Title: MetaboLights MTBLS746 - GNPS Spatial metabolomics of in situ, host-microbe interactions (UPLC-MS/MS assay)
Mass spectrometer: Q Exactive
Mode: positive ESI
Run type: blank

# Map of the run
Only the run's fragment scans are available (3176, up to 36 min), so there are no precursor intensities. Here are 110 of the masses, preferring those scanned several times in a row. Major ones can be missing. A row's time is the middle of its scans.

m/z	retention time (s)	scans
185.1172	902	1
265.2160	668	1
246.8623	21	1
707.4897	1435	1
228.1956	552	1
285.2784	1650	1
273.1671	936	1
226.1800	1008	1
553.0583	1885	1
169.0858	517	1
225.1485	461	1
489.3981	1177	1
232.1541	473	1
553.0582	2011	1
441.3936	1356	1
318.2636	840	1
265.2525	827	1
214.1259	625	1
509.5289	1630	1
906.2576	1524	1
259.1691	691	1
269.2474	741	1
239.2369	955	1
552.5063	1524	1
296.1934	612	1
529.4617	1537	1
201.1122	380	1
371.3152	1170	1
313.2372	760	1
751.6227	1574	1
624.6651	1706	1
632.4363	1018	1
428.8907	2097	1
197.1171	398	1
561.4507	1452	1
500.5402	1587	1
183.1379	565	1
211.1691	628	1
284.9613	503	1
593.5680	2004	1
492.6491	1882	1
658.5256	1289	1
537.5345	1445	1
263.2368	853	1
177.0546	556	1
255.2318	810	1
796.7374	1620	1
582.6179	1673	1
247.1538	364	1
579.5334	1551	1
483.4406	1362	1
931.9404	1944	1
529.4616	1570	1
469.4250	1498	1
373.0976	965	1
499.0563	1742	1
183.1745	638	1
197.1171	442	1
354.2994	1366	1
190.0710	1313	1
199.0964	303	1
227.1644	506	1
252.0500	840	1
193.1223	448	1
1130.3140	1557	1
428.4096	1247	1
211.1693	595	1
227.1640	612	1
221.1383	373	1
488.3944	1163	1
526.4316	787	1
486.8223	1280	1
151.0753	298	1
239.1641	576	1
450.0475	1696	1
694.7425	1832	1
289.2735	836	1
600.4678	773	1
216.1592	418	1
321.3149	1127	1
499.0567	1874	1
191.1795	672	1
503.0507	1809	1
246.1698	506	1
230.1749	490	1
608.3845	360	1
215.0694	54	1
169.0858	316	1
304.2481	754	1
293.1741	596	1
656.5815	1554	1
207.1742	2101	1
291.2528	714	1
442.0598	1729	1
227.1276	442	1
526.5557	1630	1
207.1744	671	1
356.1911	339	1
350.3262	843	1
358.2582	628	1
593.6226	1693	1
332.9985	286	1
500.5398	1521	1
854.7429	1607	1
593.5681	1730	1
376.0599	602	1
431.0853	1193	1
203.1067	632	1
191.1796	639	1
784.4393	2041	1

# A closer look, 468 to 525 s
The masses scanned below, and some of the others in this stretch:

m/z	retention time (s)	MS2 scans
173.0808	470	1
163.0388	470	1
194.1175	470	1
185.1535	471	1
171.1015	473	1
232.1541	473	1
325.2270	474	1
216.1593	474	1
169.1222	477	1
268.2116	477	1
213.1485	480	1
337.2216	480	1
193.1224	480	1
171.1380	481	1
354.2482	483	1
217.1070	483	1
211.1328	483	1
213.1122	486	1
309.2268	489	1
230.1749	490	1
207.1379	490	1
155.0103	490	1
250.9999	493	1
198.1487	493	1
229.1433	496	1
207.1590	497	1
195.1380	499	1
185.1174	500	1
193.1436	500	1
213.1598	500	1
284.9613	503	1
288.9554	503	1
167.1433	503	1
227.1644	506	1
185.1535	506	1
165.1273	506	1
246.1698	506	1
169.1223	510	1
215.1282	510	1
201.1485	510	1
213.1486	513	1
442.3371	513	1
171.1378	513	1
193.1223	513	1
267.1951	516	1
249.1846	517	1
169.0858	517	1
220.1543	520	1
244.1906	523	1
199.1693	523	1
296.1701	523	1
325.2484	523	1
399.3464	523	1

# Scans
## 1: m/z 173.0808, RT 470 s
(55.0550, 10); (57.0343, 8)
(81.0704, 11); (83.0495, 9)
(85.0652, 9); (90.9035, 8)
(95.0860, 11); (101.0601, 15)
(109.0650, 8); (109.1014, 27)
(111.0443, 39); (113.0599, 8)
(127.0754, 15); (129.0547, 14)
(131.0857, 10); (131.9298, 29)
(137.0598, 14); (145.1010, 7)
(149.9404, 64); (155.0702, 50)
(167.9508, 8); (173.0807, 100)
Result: The ion is C8H13O4+. Estimated probability 0.96.
Peaks:
173.0807 = C8H13O4+ precursor
155.0702 = C8H11O3+ (H2O lost)
137.0598 = C8H9O2+ (2 H2O lost)
129.0547 = C6H9O3+ (C2H4O lost)
127.0754 = C7H11O2+ (CH2O2 lost)
113.0599 = C6H9O2+ (C2H4O2 lost)
111.0443 = C6H7O2+ (C2H6O2 lost)
109.0650 = C7H9O+ (CH2O2 + H2O lost)
101.0601 = C5H9O2+ (C3H4O2 lost)
95.0860 = C7H11+ (CH2O4 lost)
85.0652 = C5H9O+ (C3H4O3 lost)
83.0495 = C5H7O+ (C3H6O3 lost)
81.0704 = C6H9+ (C2H4O4 lost)
57.0343 = C3H5O+ (C5H8O3 lost)
55.0550 = C4H7+ (C4H6O4 lost)

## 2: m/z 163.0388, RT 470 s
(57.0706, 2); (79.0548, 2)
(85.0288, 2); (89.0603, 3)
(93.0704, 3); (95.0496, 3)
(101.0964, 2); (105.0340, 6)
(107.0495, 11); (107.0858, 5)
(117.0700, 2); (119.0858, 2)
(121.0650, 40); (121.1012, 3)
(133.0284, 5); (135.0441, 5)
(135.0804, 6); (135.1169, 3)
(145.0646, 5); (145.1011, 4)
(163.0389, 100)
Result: Ion formula probably C9H7O3+. The call may need more than this one scan.

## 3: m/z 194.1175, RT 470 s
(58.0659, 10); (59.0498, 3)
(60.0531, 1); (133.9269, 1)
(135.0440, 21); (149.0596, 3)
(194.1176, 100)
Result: Tentatively (4-carboxyphenyl)methyl-trimethylazanium, C[N+](C)(C)Cc1ccc(C(=O)O)cc1 or a related isomer (C11H16NO2, [M]+). Estimated probability 0.52.
Structure candidates for C11H16NO2 [M]+, most likely first:
(4-carboxyphenyl)methyl-trimethylazanium, C[N+](C)(C)Cc1ccc(C(=O)O)cc1: 34%
(3-carboxyphenyl)methyl-trimethylazanium, C[N+](C)(C)Cc1cccc(C(=O)O)c1: 6%
other: 60%
Peaks:
194.1176 = C11H16NO2+ precursor
149.0596 = C9H9O2+ (C2H7N lost)
135.0440 = C8H7O2+ (C3H9N lost)
59.0498 = C3H7O+ (C8H9NO lost)
58.0659 = C3H8N+ (C8H8O2 lost)

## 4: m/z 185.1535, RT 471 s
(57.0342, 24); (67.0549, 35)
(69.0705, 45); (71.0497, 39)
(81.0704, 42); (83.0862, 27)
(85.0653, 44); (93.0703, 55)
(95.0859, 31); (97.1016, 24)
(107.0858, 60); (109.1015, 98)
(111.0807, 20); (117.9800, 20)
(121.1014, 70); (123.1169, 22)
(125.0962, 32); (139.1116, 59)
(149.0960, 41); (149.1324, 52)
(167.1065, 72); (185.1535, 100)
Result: Ion C11H21O2+, likely [M+H]+ of C11H20O2; structure open. Estimated probability 0.90.
Peaks:
185.1535 = C11H21O2+ precursor
149.1324 = C11H17+ (2 H2O lost)
139.1116 = C9H15O+ (C2H6O lost)
125.0962 = C8H13O+ (C3H8O lost)
123.1169 = C9H15+ (C2H6O2 lost)
121.1014 = C9H13+
111.0807 = C7H11O+ (C4H10O lost)
109.1015 = C8H13+ (C3H8O2 lost)
107.0858 = C8H11+
97.1016 = C7H13+ (C4H8O2 lost)
95.0859 = C7H11+ (C4H10O2 lost)
93.0703 = C7H9+
85.0653 = C5H9O+ (C6H12O lost)
83.0862 = C6H11+ (C5H10O2 lost)
81.0704 = C6H9+ (C5H12O2 lost)
71.0497 = C4H7O+ (C7H14O lost)
69.0705 = C5H9+ (C6H12O2 lost)
67.0549 = C5H7+ (C6H14O2 lost)
57.0342 = C3H5O+ (C8H16O lost)

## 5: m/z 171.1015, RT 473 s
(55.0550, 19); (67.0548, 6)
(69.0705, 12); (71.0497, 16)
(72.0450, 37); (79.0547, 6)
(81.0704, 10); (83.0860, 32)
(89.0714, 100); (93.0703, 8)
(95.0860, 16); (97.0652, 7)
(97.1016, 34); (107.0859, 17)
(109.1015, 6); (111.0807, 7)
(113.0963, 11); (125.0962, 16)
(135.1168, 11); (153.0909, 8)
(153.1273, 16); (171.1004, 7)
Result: Ion C9H15O3+, likely [M+H]+ of C9H14O3; structure open. Estimated probability 0.73.
Peaks:
171.1004 = C9H15O3+ precursor
153.0909 = C9H13O2+ (H2O lost)
125.0962 = C8H13O+ (CH2O2 lost)
113.0963 = C7H13O+ (C2H2O2 lost)
111.0807 = C7H11O+ (C2H4O2 lost)
109.1015 = C8H13+ (CH2O3 lost)
107.0859 = C8H11+ (CH2O2 + H2O lost)
97.1016 = C7H13+ (C2H2O3 lost)
97.0652 = C6H9O+ (C3H6O2 lost)
95.0860 = C7H11+ (C2H4O3 lost)
93.0703 = C7H9+ (C2H6O3 lost)
83.0860 = C6H11+ (C3H4O3 lost)
81.0704 = C6H9+ (C3H6O3 lost)
79.0547 = C6H7+ (C3H8O3 lost)
71.0497 = C4H7O+ (C5H8O2 lost)
69.0705 = C5H9+ (C4H6O3 lost)
67.0548 = C5H7+ (C4H8O3 lost)
55.0550 = C4H7+ (C5H8O3 lost)

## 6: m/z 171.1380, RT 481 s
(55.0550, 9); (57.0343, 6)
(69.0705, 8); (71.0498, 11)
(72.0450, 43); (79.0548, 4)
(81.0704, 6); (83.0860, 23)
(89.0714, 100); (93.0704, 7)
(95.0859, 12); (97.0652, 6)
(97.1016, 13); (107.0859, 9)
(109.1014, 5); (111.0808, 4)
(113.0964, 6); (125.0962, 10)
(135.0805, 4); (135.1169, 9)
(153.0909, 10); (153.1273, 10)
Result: Ion C10H19O2+, likely [M+H]+ of C10H18O2; structure open.

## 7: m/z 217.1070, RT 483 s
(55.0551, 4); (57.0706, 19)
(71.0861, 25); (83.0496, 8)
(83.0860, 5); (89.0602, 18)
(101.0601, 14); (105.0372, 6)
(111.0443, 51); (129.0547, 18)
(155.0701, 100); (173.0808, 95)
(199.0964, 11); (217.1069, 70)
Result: Tentatively Lactone G (AA-DEG), O=C1CCCCC(=O)OCCOCCO1 or a related isomer (C10H16O5, [M+H]+). Estimated probability 0.61.
Structure candidates for C10H16O5 [M+H]+, most likely first:
Lactone G (AA-DEG), O=C1CCCCC(=O)OCCOCCO1: 30%
other: 70%
Peaks:
217.1069 = C10H17O5+ precursor
199.0964 = C10H15O4+ (H2O lost)
173.0808 = C8H13O4+ (C2H4O lost)
155.0701 = C8H11O3+ (C2H6O2 lost)
129.0547 = C6H9O3+ (C4H8O2 lost)
111.0443 = C6H7O2+ (C4H10O3 lost)
101.0601 = C5H9O2+ (C5H8O3 lost)
89.0602 = C4H9O2+ (C6H8O3 lost)
83.0860 = C6H11+ (C4H6O5 lost)
83.0496 = C5H7O+ (C5H10O4 lost)
71.0861 = C5H11+ (C5H6O5 lost)
57.0706 = C4H9+ (C6H8O5 lost)
55.0551 = C4H7+ (C6H10O5 lost)

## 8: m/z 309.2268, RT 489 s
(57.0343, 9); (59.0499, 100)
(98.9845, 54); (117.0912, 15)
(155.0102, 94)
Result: Ion C15H33O6+, likely [M+H]+ of C15H32O6; structure open. Some main peaks are unassigned, so the spectrum may be mixed.

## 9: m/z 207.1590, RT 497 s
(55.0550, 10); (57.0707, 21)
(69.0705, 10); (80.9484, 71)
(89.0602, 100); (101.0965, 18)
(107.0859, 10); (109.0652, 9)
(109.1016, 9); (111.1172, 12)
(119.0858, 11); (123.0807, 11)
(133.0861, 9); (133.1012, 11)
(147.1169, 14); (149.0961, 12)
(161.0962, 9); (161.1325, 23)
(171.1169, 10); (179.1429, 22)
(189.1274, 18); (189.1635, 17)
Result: [M+H]+ of C10H22O4; probably Triethylene glycol monobutyl ether, CCCCOCCOCCOCCO or a near isomer.

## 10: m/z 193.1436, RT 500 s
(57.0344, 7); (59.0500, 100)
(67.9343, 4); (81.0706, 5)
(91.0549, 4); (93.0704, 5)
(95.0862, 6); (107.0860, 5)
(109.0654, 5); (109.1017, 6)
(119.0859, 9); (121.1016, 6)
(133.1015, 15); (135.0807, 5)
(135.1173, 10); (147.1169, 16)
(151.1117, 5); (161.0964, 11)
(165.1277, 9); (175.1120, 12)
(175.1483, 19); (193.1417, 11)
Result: Ion formula probably C9H21O4+. Estimated probability 0.56.
Structure candidates for C9H20O4 [M+H]+, most likely first:
2-[2-(2-hydroxypropoxy)propoxy]propan-1-ol, CC(O)COC(C)COC(C)CO: 21%
2-[2-(3-hydroxypropoxy)propoxy]propan-1-ol, CC(CO)OCC(C)OCCCO: 4%
2-[2-(1-hydroxypropan-2-yloxy)propoxy]propan-1-ol, CC(CO)OCC(C)OC(C)CO: 3%
other: 72%
Peaks:
193.1417 = C9H21O4+ precursor
121.1016 = C9H13+
109.1017 = C8H13+
109.0654 = C7H9O+
107.0860 = C8H11+
95.0862 = C7H11+
93.0704 = C7H9+
91.0549 = C7H7+
81.0706 = C6H9+
59.0500 = C3H7O+ (C6H14O3 lost)
57.0344 = C3H5O+

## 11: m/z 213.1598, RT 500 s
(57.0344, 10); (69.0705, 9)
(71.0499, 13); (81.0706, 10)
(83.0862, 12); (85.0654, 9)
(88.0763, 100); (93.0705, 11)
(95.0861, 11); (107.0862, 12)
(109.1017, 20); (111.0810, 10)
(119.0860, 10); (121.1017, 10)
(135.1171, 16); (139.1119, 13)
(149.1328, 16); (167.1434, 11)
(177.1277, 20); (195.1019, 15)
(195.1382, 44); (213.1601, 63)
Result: Ion formula probably C11H21N2O2+. Estimated probability 0.55.
Peaks:
213.1601 = C11H21N2O2+ precursor
139.1119 = C9H15O+ (C2H6N2O lost)
135.1171 = C10H15+ (CH6N2O2 lost)
121.1017 = C9H13+ (C2H8N2O2 lost)
119.0860 = C9H11+
111.0810 = C7H11O+ (C4H10N2O lost)
109.1017 = C8H13+ (C3H8N2O2 lost)
107.0862 = C8H11+ (C3H10N2O2 lost)
95.0861 = C7H11+ (C4H10N2O2 lost)
93.0705 = C7H9+ (C4H12N2O2 lost)
88.0763 = C4H10NO+ (C7H11NO lost)
85.0654 = C5H9O+ (C6H12N2O lost)
83.0862 = C6H11+ (C5H10N2O2 lost)
81.0706 = C6H9+ (C5H12N2O2 lost)
71.0499 = C4H7O+ (C7H14N2O lost)
69.0705 = C5H9+ (C6H12N2O2 lost)
57.0344 = C3H5O+ (C8H16N2O lost)

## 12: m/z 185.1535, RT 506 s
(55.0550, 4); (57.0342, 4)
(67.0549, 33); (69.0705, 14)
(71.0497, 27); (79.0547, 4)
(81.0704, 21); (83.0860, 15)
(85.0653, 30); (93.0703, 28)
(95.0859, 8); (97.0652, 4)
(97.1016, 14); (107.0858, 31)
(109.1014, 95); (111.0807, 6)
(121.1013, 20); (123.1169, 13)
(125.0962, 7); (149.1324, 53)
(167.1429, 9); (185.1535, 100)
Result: Ion C11H21O2+, likely [M+H]+ of C11H20O2; structure open. Estimated probability 0.93.
Peaks:
185.1535 = C11H21O2+ precursor
167.1429 = C11H19O+ (H2O lost)
149.1324 = C11H17+ (2 H2O lost)
125.0962 = C8H13O+ (C3H8O lost)
123.1169 = C9H15+ (C2H6O2 lost)
121.1013 = C9H13+
111.0807 = C7H11O+ (C4H10O lost)
109.1014 = C8H13+ (C3H8O2 lost)
107.0858 = C8H11+
97.1016 = C7H13+ (C4H8O2 lost)
97.0652 = C6H9O+ (C5H12O lost)
95.0859 = C7H11+ (C4H10O2 lost)
93.0703 = C7H9+
85.0653 = C5H9O+ (C6H12O lost)
83.0860 = C6H11+ (C5H10O2 lost)
81.0704 = C6H9+ (C5H12O2 lost)
79.0547 = C6H7+
71.0497 = C4H7O+ (C7H14O lost)
69.0705 = C5H9+ (C6H12O2 lost)
67.0549 = C5H7+ (C6H14O2 lost)
57.0342 = C3H5O+ (C8H16O lost)
55.0550 = C4H7+ (C7H14O2 lost)

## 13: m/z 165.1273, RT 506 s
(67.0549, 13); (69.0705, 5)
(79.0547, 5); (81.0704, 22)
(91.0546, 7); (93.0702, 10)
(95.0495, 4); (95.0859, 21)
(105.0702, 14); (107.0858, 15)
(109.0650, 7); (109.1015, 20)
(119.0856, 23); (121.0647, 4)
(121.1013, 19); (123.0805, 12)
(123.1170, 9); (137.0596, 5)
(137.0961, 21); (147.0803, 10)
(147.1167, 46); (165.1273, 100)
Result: The ion is C11H17O+. Estimated probability 1.00. Class: Organooxygen compounds.
Peaks:
165.1273 = C11H17O+ precursor
147.1167 = C11H15+ (H2O lost)
137.0961 = C9H13O+ (C2H4 lost)
123.1170 = C9H15+ (C2H2O lost)
123.0805 = C8H11O+ (C3H6 lost)
121.1013 = C9H13+ (C2H4O lost)
121.0647 = C8H9O+ (C3H8 lost)
119.0856 = C9H11+ (C2H6O lost)
109.1015 = C8H13+ (C3H4O lost)
109.0650 = C7H9O+ (C4H8 lost)
107.0858 = C8H11+ (C3H6O lost)
105.0702 = C8H9+ (C3H8O lost)
95.0859 = C7H11+ (C4H6O lost)
95.0495 = C6H7O+ (C5H10 lost)
93.0702 = C7H9+ (C4H8O lost)
91.0546 = C7H7+ (C4H10O lost)
81.0704 = C6H9+ (C5H8O lost)
79.0547 = C6H7+ (C5H10O lost)
69.0705 = C5H9+ (C6H8O lost)
67.0549 = C5H7+ (C6H10O lost)

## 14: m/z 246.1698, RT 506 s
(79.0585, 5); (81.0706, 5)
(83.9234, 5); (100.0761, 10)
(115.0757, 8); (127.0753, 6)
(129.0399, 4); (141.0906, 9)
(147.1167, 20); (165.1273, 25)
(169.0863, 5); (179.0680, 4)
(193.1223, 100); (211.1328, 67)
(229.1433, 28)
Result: Ion C12H24NO4+, likely [M+NH4]+ of C12H20O4; structure open. Estimated probability 0.96.
Peaks:
229.1433 = C12H21O4+ (NH3 lost)
211.1328 = C12H19O3+ (H2O + NH3 lost)
193.1223 = C12H17O2+ (2 H2O + NH3 lost)
169.0863 = C9H13O3+
165.1273 = C11H17O+
147.1167 = C11H15+
141.0906 = C8H13O2+ (C4H11NO2 lost)
127.0753 = C7H11O2+ (C5H13NO2 lost)
115.0757 = C6H11O2+ (C6H13NO2 lost)
81.0706 = C6H9+ (C6H15NO4 lost)

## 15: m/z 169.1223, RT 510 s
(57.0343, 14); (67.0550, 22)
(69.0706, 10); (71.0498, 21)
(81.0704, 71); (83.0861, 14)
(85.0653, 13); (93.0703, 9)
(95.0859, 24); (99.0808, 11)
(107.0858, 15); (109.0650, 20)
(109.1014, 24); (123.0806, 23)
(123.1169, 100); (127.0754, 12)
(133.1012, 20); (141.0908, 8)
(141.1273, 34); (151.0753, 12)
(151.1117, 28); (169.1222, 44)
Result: The ion is C10H17O2+. Estimated probability 1.00.
Peaks:
169.1222 = C10H17O2+ precursor
151.1117 = C10H15O+ (H2O lost)
141.1273 = C9H17O+ (CO lost)
141.0908 = C8H13O2+ (C2H4 lost)
133.1012 = C10H13+ (2 H2O lost)
127.0754 = C7H11O2+ (C3H6 lost)
123.1169 = C9H15+ (CH2O2 lost)
123.0806 = C8H11O+ (C2H6O lost)
109.1014 = C8H13+ (C2H4O2 lost)
109.0650 = C7H9O+ (C3H8O lost)
107.0858 = C8H11+ (C2H6O2 lost)
99.0808 = C6H11O+ (C4H6O lost)
95.0859 = C7H11+ (C3H6O2 lost)
93.0703 = C7H9+ (C3H8O2 lost)
85.0653 = C5H9O+ (C5H8O lost)
83.0861 = C6H11+ (C4H6O2 lost)
81.0704 = C6H9+ (C4H8O2 lost)
71.0498 = C4H7O+ (C6H10O lost)
69.0706 = C5H9+ (C5H8O2 lost)
67.0550 = C5H7+ (C5H10O2 lost)
57.0343 = C3H5O+ (C7H12O lost)

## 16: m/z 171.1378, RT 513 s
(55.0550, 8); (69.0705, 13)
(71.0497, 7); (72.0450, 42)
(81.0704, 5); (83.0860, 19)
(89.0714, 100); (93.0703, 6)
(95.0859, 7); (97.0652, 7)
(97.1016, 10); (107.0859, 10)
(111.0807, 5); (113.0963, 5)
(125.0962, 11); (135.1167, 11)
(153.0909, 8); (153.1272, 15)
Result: Ion C10H19O2+, likely [M+H]+ of C10H18O2; structure open.

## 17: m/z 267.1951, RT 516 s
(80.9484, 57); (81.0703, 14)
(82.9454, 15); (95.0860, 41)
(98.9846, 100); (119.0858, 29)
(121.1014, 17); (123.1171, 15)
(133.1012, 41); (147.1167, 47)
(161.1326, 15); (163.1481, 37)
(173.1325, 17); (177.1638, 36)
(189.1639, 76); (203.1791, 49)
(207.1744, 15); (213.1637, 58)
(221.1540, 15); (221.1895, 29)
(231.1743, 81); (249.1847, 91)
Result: The ion is C16H27O3+. Estimated probability 0.96.
Peaks:
249.1847 = C16H25O2+ (H2O lost)
231.1743 = C16H23O+ (2 H2O lost)
221.1540 = C14H21O2+ (C2H6O lost)
213.1637 = C16H21+ (3 H2O lost)
207.1744 = C14H23O+ (C2H4O2 lost)
203.1791 = C15H23+ (CH2O2 + H2O lost)
189.1639 = C14H21+ (C2H6O3 lost)
177.1638 = C13H21+ (C3H6O3 lost)
173.1325 = C13H17+
163.1481 = C12H19+ (C4H8O3 lost)
161.1326 = C12H17+ (C4H10O3 lost)
147.1167 = C11H15+ (C5H12O3 lost)
133.1012 = C10H13+ (C6H14O3 lost)
123.1171 = C9H15+ (C7H12O3 lost)
121.1014 = C9H13+ (C7H14O3 lost)
119.0858 = C9H11+ (C7H16O3 lost)
95.0860 = C7H11+ (C9H16O3 lost)
81.0703 = C6H9+ (C10H18O3 lost)

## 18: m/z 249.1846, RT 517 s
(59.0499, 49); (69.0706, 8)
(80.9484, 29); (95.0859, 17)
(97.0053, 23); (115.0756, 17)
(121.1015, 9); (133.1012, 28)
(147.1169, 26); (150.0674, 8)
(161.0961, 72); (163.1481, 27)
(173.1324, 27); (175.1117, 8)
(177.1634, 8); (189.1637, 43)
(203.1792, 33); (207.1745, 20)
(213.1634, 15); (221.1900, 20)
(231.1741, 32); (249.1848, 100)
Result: The ion is C16H25O2+. Estimated probability 1.00.
Peaks:
249.1848 = C16H25O2+ precursor
231.1741 = C16H23O+ (H2O lost)
221.1900 = C15H25O+ (CO lost)
213.1634 = C16H21+ (2 H2O lost)
207.1745 = C14H23O+ (C2H2O lost)
203.1792 = C15H23+ (CH2O2 lost)
189.1637 = C14H21+ (C2H4O2 lost)
177.1634 = C13H21+ (C3H4O2 lost)
175.1117 = C12H15O+ (C4H10O lost)
173.1324 = C13H17+ (C3H8O2 lost)
163.1481 = C12H19+ (C4H6O2 lost)
161.0961 = C11H13O+ (C5H12O lost)
150.0674 = C9H10O2+•
147.1169 = C11H15+ (C5H10O2 lost)
133.1012 = C10H13+ (C6H12O2 lost)
121.1015 = C9H13+ (C7H12O2 lost)
115.0756 = C6H11O2+ (C10H14 lost)
95.0859 = C7H11+ (C9H14O2 lost)
69.0706 = C5H9+ (C11H16O2 lost)
59.0499 = C3H7O+ (C13H18O lost)

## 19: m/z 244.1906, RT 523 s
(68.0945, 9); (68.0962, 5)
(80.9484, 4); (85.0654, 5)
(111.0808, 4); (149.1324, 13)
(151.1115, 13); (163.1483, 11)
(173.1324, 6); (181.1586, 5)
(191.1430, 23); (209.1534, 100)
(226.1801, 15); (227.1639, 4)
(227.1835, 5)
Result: Ion C13H26NO3+, likely [M+NH4]+ of C13H22O3; structure open. Estimated probability 0.93.
Peaks:
227.1639 = C13H23O3+ (NH3 lost)
226.1801 = C13H24NO2+ (H2O lost)
209.1534 = C13H21O2+ (H2O + NH3 lost)
191.1430 = C13H19O+ (2 H2O + NH3 lost)
181.1586 = C12H21O+ (CH5NO2 lost)
173.1324 = C13H17+
163.1483 = C12H19+
151.1115 = C10H15O+
149.1324 = C11H17+
111.0808 = C7H11O+ (C6H15NO2 lost)
85.0654 = C5H9O+ (C8H17NO2 lost)

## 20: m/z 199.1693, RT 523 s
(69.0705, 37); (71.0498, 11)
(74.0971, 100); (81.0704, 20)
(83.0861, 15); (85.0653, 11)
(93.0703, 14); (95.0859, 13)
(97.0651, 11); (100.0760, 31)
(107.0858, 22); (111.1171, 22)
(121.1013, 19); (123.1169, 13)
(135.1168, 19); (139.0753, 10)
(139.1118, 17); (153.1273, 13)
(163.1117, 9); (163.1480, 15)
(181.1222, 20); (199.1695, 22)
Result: Ion C12H23O2+, likely [M+H]+ of C12H22O2; structure open. Estimated probability 0.93.
Peaks:
199.1695 = C12H23O2+ precursor
163.1480 = C12H19+ (2 H2O lost)
153.1273 = C10H17O+ (C2H6O lost)
139.1118 = C9H15O+ (C3H8O lost)
135.1168 = C10H15+
123.1169 = C9H15+ (C3H8O2 lost)
121.1013 = C9H13+
111.1171 = C8H15+ (C4H8O2 lost)
107.0858 = C8H11+
97.0651 = C6H9O+ (C6H14O lost)
95.0859 = C7H11+ (C5H12O2 lost)
93.0703 = C7H9+
85.0653 = C5H9O+ (C7H14O lost)
83.0861 = C6H11+ (C6H12O2 lost)
81.0704 = C6H9+ (C6H14O2 lost)
71.0498 = C4H7O+ (C8H16O lost)
69.0705 = C5H9+ (C7H14O2 lost)

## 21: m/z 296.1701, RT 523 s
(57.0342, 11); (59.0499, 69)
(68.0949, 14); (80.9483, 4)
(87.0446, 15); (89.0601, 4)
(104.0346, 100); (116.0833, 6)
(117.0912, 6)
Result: Formula candidates: C12H26NO7+ 0.71. If right, neutral C12H22O7, [M+NH4]+. Under C12H26NO7+: fragment formulas: 117.0912 C6H13O2+, 89.0601 C4H9O2+, 87.0446 C4H7O2+, 59.0499 C3H7O+, 57.0342 C3H5O+. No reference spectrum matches.

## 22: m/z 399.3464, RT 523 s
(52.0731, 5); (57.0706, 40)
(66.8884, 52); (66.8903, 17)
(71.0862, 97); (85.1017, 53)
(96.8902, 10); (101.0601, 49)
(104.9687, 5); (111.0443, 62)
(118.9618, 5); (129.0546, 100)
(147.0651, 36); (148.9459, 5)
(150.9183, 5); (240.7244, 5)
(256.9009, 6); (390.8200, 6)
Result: Ion C24H47O4+, likely [M+H]+ of C24H46O4; structure open. Estimated probability 0.97.
Structure candidates for C24H46O4 [M+H]+, most likely first:
bis(7-methyloctyl) hexanedioate, CC(C)CCCCCCOC(=O)CCCCC(=O)OCCCCCCC(C)C: 16%
dinonyl hexanedioate, CCCCCCCCCOC(=O)CCCCC(=O)OCCCCCCCCC: 3%
other: 81%
Peaks:
147.0651 = C6H11O4+
129.0546 = C6H9O3+
111.0443 = C6H7O2+
101.0601 = C5H9O2+
85.1017 = C6H13+
71.0862 = C5H11+
57.0706 = C4H9+

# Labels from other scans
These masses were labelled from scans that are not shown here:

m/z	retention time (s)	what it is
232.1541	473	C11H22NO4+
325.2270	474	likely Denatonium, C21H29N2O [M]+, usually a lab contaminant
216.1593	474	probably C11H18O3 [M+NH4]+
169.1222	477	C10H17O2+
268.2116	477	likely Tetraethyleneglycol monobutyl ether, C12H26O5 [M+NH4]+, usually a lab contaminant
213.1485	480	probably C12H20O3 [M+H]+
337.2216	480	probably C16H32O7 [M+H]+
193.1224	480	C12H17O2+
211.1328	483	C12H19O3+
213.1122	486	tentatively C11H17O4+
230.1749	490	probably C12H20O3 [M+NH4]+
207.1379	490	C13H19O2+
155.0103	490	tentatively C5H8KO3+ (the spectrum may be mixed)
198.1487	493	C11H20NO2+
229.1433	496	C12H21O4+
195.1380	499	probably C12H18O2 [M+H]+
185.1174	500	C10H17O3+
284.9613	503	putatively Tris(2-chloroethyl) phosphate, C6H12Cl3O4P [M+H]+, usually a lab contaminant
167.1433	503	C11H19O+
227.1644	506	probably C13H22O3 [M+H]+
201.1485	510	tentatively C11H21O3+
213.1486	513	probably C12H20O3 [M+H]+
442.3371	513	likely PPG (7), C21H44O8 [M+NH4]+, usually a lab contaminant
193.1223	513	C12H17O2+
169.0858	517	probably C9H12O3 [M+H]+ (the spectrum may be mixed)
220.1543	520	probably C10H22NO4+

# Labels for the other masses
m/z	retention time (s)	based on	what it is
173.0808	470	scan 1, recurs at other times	C8H13O4+ (perhaps background, or a peak's tail)
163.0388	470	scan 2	tentatively C9H7O3+
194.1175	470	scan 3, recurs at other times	tentatively (4-carboxyphenyl)methyl-trimethylazanium or an isomer, C11H16NO2 [M]+, usually a lab contaminant (perhaps background, or a peak's tail)
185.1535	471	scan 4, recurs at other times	probably C11H20O2 [M+H]+ (perhaps background, or a peak's tail)
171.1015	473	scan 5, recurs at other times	probably C9H14O3 [M+H]+ (perhaps background, or a peak's tail)
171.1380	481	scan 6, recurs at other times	probably C10H18O2 [M+H]+ (perhaps background, or a peak's tail)
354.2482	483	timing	probably [M+NH4]+ of the molecule that gives 337.2216 (C16H32O7)
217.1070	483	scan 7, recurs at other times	tentatively Lactone G (AA-DEG) or an isomer, C10H16O5 [M+H]+, usually a lab contaminant (perhaps background, or a peak's tail)
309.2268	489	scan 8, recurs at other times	probably C15H32O6 [M+H]+ (the spectrum may be mixed) (perhaps background, or a peak's tail)
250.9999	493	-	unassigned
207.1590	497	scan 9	likely Triethylene glycol monobutyl ether or an isomer, C10H22O4 [M+H]+, usually a lab contaminant
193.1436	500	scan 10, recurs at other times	tentatively C9H21O4+ (perhaps background, or a peak's tail)
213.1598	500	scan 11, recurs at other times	tentatively C11H21N2O2+ (perhaps background, or a peak's tail)
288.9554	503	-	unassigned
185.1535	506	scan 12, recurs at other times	probably C11H20O2 [M+H]+ (perhaps background, or a peak's tail)
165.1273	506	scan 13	C11H17O+
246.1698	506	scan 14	probably C12H20O4 [M+NH4]+
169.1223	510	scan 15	C10H17O2+
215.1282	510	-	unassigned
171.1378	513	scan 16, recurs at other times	probably C10H18O2 [M+H]+ (perhaps background, or a peak's tail)
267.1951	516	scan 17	C16H27O3+
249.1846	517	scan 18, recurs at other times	C16H25O2+ (perhaps background, or a peak's tail)
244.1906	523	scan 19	probably C13H22O3 [M+NH4]+
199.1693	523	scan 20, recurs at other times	probably C12H22O2 [M+H]+ (perhaps background, or a peak's tail)
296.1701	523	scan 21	unassigned
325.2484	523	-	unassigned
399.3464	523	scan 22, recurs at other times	probably C24H46O4 [M+H]+ (perhaps background, or a peak's tail)

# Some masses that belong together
- At 480 s, 2 masses probably come from one molecule, C16H32O7: 337.2216 [M+H]+ and 354.2482 [M+NH4]+.